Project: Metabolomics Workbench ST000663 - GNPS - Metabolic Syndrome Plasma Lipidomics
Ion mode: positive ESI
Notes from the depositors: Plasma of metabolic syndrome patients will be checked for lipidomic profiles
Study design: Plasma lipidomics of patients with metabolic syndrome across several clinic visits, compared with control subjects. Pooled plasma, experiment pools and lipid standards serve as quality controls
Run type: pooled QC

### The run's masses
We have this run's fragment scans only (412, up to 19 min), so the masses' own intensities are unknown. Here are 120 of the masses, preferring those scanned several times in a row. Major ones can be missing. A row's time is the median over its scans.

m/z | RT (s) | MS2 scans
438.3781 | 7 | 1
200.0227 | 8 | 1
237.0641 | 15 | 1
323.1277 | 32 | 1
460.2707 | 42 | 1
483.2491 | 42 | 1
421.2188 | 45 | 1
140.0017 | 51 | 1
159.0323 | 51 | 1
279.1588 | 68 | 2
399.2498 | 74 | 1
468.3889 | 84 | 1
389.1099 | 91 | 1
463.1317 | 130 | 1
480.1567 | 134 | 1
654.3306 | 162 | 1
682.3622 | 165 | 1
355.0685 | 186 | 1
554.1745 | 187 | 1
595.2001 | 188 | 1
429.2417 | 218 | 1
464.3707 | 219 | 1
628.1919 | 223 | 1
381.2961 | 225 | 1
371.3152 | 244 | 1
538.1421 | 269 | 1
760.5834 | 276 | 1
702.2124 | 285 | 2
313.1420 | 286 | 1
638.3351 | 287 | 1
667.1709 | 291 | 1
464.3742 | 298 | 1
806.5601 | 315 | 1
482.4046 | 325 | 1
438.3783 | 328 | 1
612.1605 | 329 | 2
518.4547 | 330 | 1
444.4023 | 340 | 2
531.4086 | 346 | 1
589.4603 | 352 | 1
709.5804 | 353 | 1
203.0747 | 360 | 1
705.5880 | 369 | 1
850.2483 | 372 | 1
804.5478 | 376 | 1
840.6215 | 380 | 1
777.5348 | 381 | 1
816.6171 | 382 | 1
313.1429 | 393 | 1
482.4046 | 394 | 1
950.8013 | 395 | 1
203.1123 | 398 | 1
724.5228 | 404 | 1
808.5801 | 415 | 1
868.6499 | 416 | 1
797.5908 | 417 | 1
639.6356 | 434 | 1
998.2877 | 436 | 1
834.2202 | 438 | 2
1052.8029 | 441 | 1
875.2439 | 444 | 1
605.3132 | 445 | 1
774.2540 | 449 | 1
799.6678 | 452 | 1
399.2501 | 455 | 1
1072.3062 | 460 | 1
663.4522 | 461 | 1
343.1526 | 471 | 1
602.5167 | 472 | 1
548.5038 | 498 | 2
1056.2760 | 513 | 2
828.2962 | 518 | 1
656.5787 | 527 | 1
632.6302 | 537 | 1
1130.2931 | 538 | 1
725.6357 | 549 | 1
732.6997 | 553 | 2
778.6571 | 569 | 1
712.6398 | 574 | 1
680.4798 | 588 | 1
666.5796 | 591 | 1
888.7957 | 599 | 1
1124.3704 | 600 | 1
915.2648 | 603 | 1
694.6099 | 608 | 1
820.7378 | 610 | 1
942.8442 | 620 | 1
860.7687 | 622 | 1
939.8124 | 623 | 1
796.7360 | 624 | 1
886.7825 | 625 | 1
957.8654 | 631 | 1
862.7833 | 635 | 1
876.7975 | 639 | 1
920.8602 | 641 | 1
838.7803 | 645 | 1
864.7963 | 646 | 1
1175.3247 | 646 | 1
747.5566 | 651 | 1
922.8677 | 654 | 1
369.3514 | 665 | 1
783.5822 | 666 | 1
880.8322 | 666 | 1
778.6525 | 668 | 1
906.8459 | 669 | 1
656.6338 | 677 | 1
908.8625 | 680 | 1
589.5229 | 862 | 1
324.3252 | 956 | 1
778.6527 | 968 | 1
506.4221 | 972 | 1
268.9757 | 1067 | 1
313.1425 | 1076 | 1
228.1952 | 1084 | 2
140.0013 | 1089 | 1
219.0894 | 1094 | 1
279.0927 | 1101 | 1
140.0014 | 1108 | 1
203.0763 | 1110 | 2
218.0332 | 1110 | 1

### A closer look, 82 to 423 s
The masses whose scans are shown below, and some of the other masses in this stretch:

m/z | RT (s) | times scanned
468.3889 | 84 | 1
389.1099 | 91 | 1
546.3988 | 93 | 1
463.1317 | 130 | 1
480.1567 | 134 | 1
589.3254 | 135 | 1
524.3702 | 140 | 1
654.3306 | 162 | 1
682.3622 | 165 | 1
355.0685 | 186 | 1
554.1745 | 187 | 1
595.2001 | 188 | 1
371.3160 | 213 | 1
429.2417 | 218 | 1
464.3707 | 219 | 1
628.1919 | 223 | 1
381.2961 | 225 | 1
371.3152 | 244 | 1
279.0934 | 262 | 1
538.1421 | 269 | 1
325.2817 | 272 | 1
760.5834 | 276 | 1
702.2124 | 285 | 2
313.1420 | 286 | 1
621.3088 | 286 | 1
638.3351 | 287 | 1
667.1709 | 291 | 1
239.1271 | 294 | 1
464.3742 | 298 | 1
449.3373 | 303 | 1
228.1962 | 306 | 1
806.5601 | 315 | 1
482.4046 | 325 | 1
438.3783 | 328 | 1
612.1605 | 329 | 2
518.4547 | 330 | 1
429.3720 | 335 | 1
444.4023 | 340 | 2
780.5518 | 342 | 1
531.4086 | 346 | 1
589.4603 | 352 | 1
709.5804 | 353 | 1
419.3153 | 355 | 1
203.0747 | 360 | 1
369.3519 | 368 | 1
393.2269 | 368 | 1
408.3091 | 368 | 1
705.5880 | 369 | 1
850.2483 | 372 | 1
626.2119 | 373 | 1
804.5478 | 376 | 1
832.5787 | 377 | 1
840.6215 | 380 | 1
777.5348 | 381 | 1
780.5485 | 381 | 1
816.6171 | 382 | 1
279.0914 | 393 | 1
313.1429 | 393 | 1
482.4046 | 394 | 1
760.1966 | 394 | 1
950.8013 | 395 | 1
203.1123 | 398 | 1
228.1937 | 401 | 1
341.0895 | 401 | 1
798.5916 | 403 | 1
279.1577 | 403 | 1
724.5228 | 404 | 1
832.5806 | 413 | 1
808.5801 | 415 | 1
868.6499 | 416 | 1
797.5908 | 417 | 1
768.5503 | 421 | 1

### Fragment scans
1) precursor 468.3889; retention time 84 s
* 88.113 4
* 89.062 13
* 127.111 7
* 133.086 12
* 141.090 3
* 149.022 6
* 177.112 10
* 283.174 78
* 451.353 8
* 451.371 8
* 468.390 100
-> Likely formula C24H50O7 ([M+NH4]+, ion C24H54NO7+). Confidence 0.93. Class: Organooxygen compounds.
Assigned peaks: 468.390 = C24H54NO7+ precursor; 283.174 = C12H27O7+ (C12H27N lost); 127.111 = C8H15O+
Ranked candidates for C24H50O7 [M+NH4]+: Hexaethylene glycol monododecyl ether, CCCCCCCCCCCCOCCOCCOCCOCCOCCOCCO 0.28; CCCCCCCCCCC(C)OCCOCCOCCOCCOCCOCCO (in silico) 0.04; CCCCCCCC(CCCC)OCCOCCOCCOCCOCCOCCO 0.03; none of these 0.65

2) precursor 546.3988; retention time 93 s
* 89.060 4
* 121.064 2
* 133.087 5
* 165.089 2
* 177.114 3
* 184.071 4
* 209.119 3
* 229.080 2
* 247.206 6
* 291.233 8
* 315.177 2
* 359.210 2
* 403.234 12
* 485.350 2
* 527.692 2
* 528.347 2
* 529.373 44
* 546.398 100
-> Likely formula C29H52O8 ([M+NH4]+, ion C29H56NO8+). Confidence 0.99.
Assigned peaks: 546.398 = C29H56NO8+ precursor; 529.373 = C29H53O8+ (NH3 lost); 403.234 = C20H35O8+ (C9H21N lost); 291.233 = C19H31O2+; 247.206 = C17H27O+; 121.064 = C8H9O+
Ranked candidates for C29H52O8 [M+NH4]+: CCCCCCC(C)(C)c1ccc(OCCOCCOCCOCCOCCOCCOCCO)cc1 0.31; CCCCCCCCCc1ccc(OCCOCCOCCOCCOCCOCCOCCO)cc1 0.15; CCC(C)CCC(CC)c1ccc(OCCOCCOCCOCCOCCOCCOCCO)cc1 0.05; CC(C)CCCCCCc1ccc(OCCOCCOCCOCCOCCOCCOCCO)cc1 0.04; none of these 0.45

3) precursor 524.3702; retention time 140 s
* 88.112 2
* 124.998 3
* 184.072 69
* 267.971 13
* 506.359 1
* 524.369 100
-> Composition C26H55NO7P+; not identified further. Confidence 1.00.
Assigned peaks: 524.369 = C26H55NO7P+ precursor; 184.072 = C5H15NO4P+

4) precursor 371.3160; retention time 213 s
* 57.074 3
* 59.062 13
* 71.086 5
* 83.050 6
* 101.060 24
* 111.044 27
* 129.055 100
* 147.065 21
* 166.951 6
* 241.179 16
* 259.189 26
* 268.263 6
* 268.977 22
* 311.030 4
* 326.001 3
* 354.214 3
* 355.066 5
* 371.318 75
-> Likely formula C22H42O4 ([M+H]+, ion C22H43O4+). Confidence 0.97. Class: Fatty Acyls.
Assigned peaks: 371.318 = C22H43O4+ precursor; 259.189 = C14H27O4+ (C8H16 lost); 241.179 = C14H25O3+ (C8H18O lost); 147.065 = C6H11O4+; 129.055 = C6H9O3+; 111.044 = C6H7O2+; 101.060 = C5H9O2+; 71.086 = C5H11+

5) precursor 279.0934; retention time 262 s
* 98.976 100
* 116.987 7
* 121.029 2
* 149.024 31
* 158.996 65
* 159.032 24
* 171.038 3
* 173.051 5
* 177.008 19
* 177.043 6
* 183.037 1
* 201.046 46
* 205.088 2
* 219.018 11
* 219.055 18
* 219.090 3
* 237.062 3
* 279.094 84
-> Composition C18H16OP+; not identified further. Much of the strong signal is not assigned to this ion.

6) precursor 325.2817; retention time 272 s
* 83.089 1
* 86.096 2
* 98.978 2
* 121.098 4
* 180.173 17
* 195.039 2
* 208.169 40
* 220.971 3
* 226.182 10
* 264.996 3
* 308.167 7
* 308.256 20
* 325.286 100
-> Composition C19H37N2O2+; not identified further. Confidence 0.99.
Assigned peaks: 325.286 = C19H37N2O2+ precursor; 308.256 = C19H34NO2+ (NH3 lost); 208.169 = C13H22NO+ (C6H15NO lost); 180.173 = C12H22N+ (C7H15NO2 lost); 121.098 = C4H13N2O2+; 86.096 = C5H12N+

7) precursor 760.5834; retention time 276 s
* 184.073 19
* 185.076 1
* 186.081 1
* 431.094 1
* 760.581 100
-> Likely formula C42H82NO8P ([M+H]+, ion C42H83NO8P+). Confidence 0.98.
Assigned peaks: 760.581 = C42H83NO8P+ precursor; 184.073 = C5H15NO4P+

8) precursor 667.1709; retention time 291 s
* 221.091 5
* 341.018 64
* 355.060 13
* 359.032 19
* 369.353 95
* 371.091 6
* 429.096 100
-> Reads as siloxane background ion. This scan alone may not settle the call. Confidence 0.93.

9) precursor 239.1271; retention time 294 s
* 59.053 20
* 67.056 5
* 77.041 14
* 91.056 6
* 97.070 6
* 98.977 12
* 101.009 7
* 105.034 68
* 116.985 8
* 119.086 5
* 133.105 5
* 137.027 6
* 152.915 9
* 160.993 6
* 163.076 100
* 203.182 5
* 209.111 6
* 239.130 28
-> Likely formula C13H18O4 ([M+H]+, ion C13H19O4+).

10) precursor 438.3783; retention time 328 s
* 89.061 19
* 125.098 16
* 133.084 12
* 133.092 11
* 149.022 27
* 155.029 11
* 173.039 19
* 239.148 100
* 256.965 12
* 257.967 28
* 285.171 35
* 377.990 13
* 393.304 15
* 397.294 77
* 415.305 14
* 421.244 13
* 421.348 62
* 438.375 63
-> Best ion formula, uncertain: C23H52NO6+. The call may need more than this one scan.

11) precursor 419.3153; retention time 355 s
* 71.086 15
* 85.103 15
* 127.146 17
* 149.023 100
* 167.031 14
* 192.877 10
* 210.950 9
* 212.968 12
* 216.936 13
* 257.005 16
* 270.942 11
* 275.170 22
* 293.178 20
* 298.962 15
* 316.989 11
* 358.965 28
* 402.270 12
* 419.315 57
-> Likely formula C26H42O4 ([M+H]+, ion C26H43O4+).

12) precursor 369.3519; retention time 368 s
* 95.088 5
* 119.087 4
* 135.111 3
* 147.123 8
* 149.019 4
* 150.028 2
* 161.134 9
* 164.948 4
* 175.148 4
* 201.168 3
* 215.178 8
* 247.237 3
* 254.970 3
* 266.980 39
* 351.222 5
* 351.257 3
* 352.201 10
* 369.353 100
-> Composition C27H45+; not identified further. This scan alone may not settle the call.

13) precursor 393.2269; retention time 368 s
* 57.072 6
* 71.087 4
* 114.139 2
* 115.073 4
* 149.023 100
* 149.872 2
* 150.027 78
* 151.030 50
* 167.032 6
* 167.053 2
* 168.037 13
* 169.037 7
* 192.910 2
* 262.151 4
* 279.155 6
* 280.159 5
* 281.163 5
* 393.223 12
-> Best ion formula, uncertain: C22H33O6+. The call may need more than this one scan.

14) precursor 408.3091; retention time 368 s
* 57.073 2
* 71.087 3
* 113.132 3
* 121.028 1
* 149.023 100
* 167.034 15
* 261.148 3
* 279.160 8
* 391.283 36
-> Likely formula C24H38O4 ([M+NH4]+, ion C24H42NO4+). Confidence 0.87.
Assigned peaks: 391.283 = C24H39O4+ (NH3 lost); 279.160 = C16H23O4+ (C8H19N lost); 167.034 = C8H7O4+; 149.023 = C8H5O3+

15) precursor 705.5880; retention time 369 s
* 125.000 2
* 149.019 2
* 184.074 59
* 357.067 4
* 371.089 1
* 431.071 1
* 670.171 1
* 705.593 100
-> SM 34:0;O2, C39H81N2O6P, [M+H]+; sphingomyelin by its class-specific fragments. Only the total of carbons and double bonds is known.
Assigned peaks: 705.593 = C39H82N2O6P+ precursor; 184.074 = C5H15NO4P+

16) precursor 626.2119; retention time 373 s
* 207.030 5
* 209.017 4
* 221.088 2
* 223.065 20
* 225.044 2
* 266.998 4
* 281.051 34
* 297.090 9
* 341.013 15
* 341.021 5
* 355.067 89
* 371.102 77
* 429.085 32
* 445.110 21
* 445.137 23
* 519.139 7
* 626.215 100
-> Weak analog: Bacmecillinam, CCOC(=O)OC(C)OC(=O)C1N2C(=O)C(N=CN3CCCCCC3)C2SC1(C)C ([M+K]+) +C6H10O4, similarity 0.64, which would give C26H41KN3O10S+.

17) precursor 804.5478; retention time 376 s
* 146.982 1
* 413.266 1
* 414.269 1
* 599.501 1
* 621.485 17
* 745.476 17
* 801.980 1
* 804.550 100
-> Likely formula C44H80NO8P ([M+Na]+, ion C44H80NNaO8P+). Confidence 0.73.
Assigned peaks: 804.550 = C44H80NNaO8P+ precursor; 745.476 = C41H71NaO8P+ (C3H9N lost); 146.982 = C2H5NaO4P+

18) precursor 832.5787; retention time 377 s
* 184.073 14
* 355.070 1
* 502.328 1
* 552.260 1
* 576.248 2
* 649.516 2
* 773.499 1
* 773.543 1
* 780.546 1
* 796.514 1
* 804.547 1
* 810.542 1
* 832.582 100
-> Fragments are those of a phosphatidylcholine. Mass fits PC 40:7, C48H82NO8P, as [M+H]+. Only the total of carbons and double bonds is known.
Assigned peaks: 832.582 = C48H83NO8P+ precursor; 804.547 = C46H79NO8P+ (C2H4 lost); 773.543 = C46H78O7P+ (C2H5NO lost); 502.328 = C26H49NO6P+; 184.073 = C5H15NO4P+

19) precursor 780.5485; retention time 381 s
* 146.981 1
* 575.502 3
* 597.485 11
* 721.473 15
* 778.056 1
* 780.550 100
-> Likely formula C42H80NO8P ([M+Na]+, ion C42H80NNaO8P+). This scan alone may not settle the call. Confidence 0.73.
Assigned peaks: 780.550 = C42H80NNaO8P+ precursor; 721.473 = C39H71NaO8P+ (C3H9N lost); 146.981 = C2H5NaO4P+

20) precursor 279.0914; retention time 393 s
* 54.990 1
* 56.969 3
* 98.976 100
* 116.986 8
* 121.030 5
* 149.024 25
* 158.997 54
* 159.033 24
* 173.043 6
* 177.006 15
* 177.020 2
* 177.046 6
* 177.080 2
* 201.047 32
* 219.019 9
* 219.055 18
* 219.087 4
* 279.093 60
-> Composition C18H16OP+; not identified further. Much of the strong signal is not assigned to this ion.

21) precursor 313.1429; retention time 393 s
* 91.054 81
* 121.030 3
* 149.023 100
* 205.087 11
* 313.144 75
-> [M+H]+ of C19H20O4; probably Benzyl butyl phthalate, CCCCOC(=O)c1ccccc1C(=O)OCc1ccccc1 or a near isomer. Confidence 0.81. Class: Benzene and substituted derivatives.
Assigned peaks: 313.144 = C19H21O4+ precursor; 205.087 = C12H13O3+ (C7H8O lost); 149.023 = C8H5O3+ (C11H16O lost); 91.054 = C7H7+
Ranked candidates for C19H20O4 [M+H]+: Benzyl butyl phthalate, CCCCOC(=O)c1ccccc1C(=O)OCc1ccccc1 0.45; none of these 0.55

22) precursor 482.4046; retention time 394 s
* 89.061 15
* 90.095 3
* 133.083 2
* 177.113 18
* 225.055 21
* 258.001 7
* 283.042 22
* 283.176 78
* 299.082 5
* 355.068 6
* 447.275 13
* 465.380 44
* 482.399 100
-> Precursor loses NH3 to 465.380.

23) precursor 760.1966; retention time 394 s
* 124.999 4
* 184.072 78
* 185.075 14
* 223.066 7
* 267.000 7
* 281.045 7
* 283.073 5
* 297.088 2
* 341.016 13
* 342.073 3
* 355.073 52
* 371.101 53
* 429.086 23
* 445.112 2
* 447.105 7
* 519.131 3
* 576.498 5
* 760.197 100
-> Reads as siloxane background ion. This scan alone may not settle the call. Confidence 0.93.

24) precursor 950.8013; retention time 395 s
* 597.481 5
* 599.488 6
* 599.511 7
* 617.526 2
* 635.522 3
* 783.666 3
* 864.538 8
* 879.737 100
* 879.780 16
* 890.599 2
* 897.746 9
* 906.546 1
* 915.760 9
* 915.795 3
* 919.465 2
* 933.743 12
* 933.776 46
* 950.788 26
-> Best ion formula, uncertain: C57H108NO9+.
Assigned peaks: 933.776 = C57H105O9+ (NH3 lost); 915.760 = C57H103O8+ (H2O + NH3 lost); 879.737 = C57H99O6+; 599.488 = C35H67O7+

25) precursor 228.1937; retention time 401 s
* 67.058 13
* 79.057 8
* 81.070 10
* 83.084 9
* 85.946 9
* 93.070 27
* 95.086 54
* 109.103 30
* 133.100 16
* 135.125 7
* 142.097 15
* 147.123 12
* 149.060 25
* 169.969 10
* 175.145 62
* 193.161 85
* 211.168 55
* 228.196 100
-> Best ion formula, uncertain: C13H26NO2+.

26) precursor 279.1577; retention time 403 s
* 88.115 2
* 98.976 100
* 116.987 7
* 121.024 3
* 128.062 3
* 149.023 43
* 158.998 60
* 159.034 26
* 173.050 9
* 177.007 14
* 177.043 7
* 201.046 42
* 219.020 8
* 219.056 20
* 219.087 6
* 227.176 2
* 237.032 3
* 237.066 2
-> Reads as calcium adduct ion (CaC10H27N2O4+). Confidence 0.73.

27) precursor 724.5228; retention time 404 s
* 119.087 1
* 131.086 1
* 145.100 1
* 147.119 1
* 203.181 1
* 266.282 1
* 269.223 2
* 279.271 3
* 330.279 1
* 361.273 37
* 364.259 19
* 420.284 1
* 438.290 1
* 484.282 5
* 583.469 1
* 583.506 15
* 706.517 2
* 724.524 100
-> A weak lead: PE O-36:5, C41H74NO7P, [M+H]+. Confidence 0.59.
Assigned peaks: 724.524 = C41H75NO7P+ precursor; 706.517 = C41H73NO6P+ (H2O lost); 583.506 = C39H67O3+ (C2H8NO4P lost); 484.282 = C25H43NO6P+; 364.259 = C18H39NO4P+; 361.273 = C23H37O3+

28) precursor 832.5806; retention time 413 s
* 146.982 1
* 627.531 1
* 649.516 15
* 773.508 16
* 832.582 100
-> Likely formula C46H84NO8P ([M+Na]+, ion C46H84NNaO8P+). Confidence 0.80.
Assigned peaks: 832.582 = C46H84NNaO8P+ precursor; 773.508 = C43H75NaO8P+ (C3H9N lost)

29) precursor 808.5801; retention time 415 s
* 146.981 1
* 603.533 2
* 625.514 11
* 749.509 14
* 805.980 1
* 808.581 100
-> Best ion formula, uncertain: C44H84NNaO8P+. Confidence 0.64.
Assigned peaks: 808.581 = C44H84NNaO8P+ precursor; 749.509 = C41H75NaO8P+ (C3H9N lost); 146.981 = C2H5NaO4P+

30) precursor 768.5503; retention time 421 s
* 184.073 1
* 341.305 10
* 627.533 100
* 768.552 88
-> Composition C43H79NO8P+; not identified further. Confidence 0.97. Class: Glycerophospholipids.
Assigned peaks: 768.552 = C43H79NO8P+ precursor; 627.533 = C41H71O4+ (C2H8NO4P lost); 341.305 = C21H41O3+

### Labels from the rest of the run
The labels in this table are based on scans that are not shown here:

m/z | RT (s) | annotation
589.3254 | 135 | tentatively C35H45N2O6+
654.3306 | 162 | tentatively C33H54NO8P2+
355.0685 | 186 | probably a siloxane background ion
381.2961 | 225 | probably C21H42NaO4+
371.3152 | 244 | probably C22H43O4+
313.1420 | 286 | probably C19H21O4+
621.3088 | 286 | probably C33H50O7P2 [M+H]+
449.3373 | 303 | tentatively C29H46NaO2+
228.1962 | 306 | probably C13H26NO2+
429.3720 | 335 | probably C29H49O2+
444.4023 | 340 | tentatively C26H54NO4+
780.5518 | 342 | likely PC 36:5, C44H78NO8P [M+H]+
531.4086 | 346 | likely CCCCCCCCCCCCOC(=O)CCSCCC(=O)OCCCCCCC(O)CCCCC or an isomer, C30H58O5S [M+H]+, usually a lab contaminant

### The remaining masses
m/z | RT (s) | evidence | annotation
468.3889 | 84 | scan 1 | probably C24H50O7 [M+NH4]+
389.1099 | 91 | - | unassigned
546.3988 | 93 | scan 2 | probably C29H52O8 [M+NH4]+
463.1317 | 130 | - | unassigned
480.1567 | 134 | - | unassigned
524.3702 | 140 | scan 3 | C26H55NO7P+
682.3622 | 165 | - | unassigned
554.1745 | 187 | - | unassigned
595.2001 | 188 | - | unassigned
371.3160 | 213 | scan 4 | probably C22H42O4 [M+H]+
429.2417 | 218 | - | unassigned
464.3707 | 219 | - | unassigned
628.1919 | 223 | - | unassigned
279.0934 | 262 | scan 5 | probably C18H16OP+ (the spectrum may be mixed)
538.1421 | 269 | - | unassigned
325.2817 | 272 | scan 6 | C19H37N2O2+
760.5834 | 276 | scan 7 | probably C42H82NO8P [M+H]+
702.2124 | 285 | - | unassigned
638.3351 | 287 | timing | probably [M+NH4]+ of the molecule that gives 621.3088 (C33H50O7P2)
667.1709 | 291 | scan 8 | probably a siloxane background ion
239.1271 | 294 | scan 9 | probably C13H18O4 [M+H]+
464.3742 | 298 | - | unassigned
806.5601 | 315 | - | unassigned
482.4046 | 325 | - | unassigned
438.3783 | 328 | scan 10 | tentatively C23H52NO6+
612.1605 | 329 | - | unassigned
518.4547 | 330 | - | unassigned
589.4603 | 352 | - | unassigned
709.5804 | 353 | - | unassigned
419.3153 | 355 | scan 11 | probably C26H42O4 [M+H]+
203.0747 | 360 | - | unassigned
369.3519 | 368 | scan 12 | probably C27H45+
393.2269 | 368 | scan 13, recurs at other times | tentatively C22H33O6+ (perhaps background, or a peak's tail)
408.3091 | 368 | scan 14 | probably C24H38O4 [M+NH4]+
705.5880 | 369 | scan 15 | SM 34:0;O2, C39H81N2O6P [M+H]+
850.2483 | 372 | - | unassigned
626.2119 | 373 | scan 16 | unassigned
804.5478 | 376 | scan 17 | probably C44H80NO8P [M+Na]+
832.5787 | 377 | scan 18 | PC 40:7, C48H82NO8P [M+H]+
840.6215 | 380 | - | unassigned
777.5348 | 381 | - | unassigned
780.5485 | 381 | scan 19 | probably C42H80NO8P [M+Na]+
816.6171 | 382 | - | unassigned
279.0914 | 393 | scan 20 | probably C18H16OP+ (the spectrum may be mixed)
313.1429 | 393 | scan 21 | likely Benzyl butyl phthalate or an isomer, C19H20O4 [M+H]+, usually a lab contaminant
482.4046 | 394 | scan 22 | unassigned
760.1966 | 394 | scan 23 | probably a siloxane background ion
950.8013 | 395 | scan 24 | tentatively C57H108NO9+
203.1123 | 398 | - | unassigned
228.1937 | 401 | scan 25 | tentatively C13H26NO2+
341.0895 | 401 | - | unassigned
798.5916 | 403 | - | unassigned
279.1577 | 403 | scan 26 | probably a calcium adduct ion
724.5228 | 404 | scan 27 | tentatively PE O-36:5, C41H74NO7P [M+H]+
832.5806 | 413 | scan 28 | probably C46H84NO8P [M+Na]+
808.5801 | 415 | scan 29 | tentatively C44H84NNaO8P+
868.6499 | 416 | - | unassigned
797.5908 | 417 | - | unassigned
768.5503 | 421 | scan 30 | C43H79NO8P+

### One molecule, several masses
- At 286 s, 2 masses probably come from one molecule, C33H50O7P2: 621.3088 [M+H]+ and 638.3351 [M+NH4]+.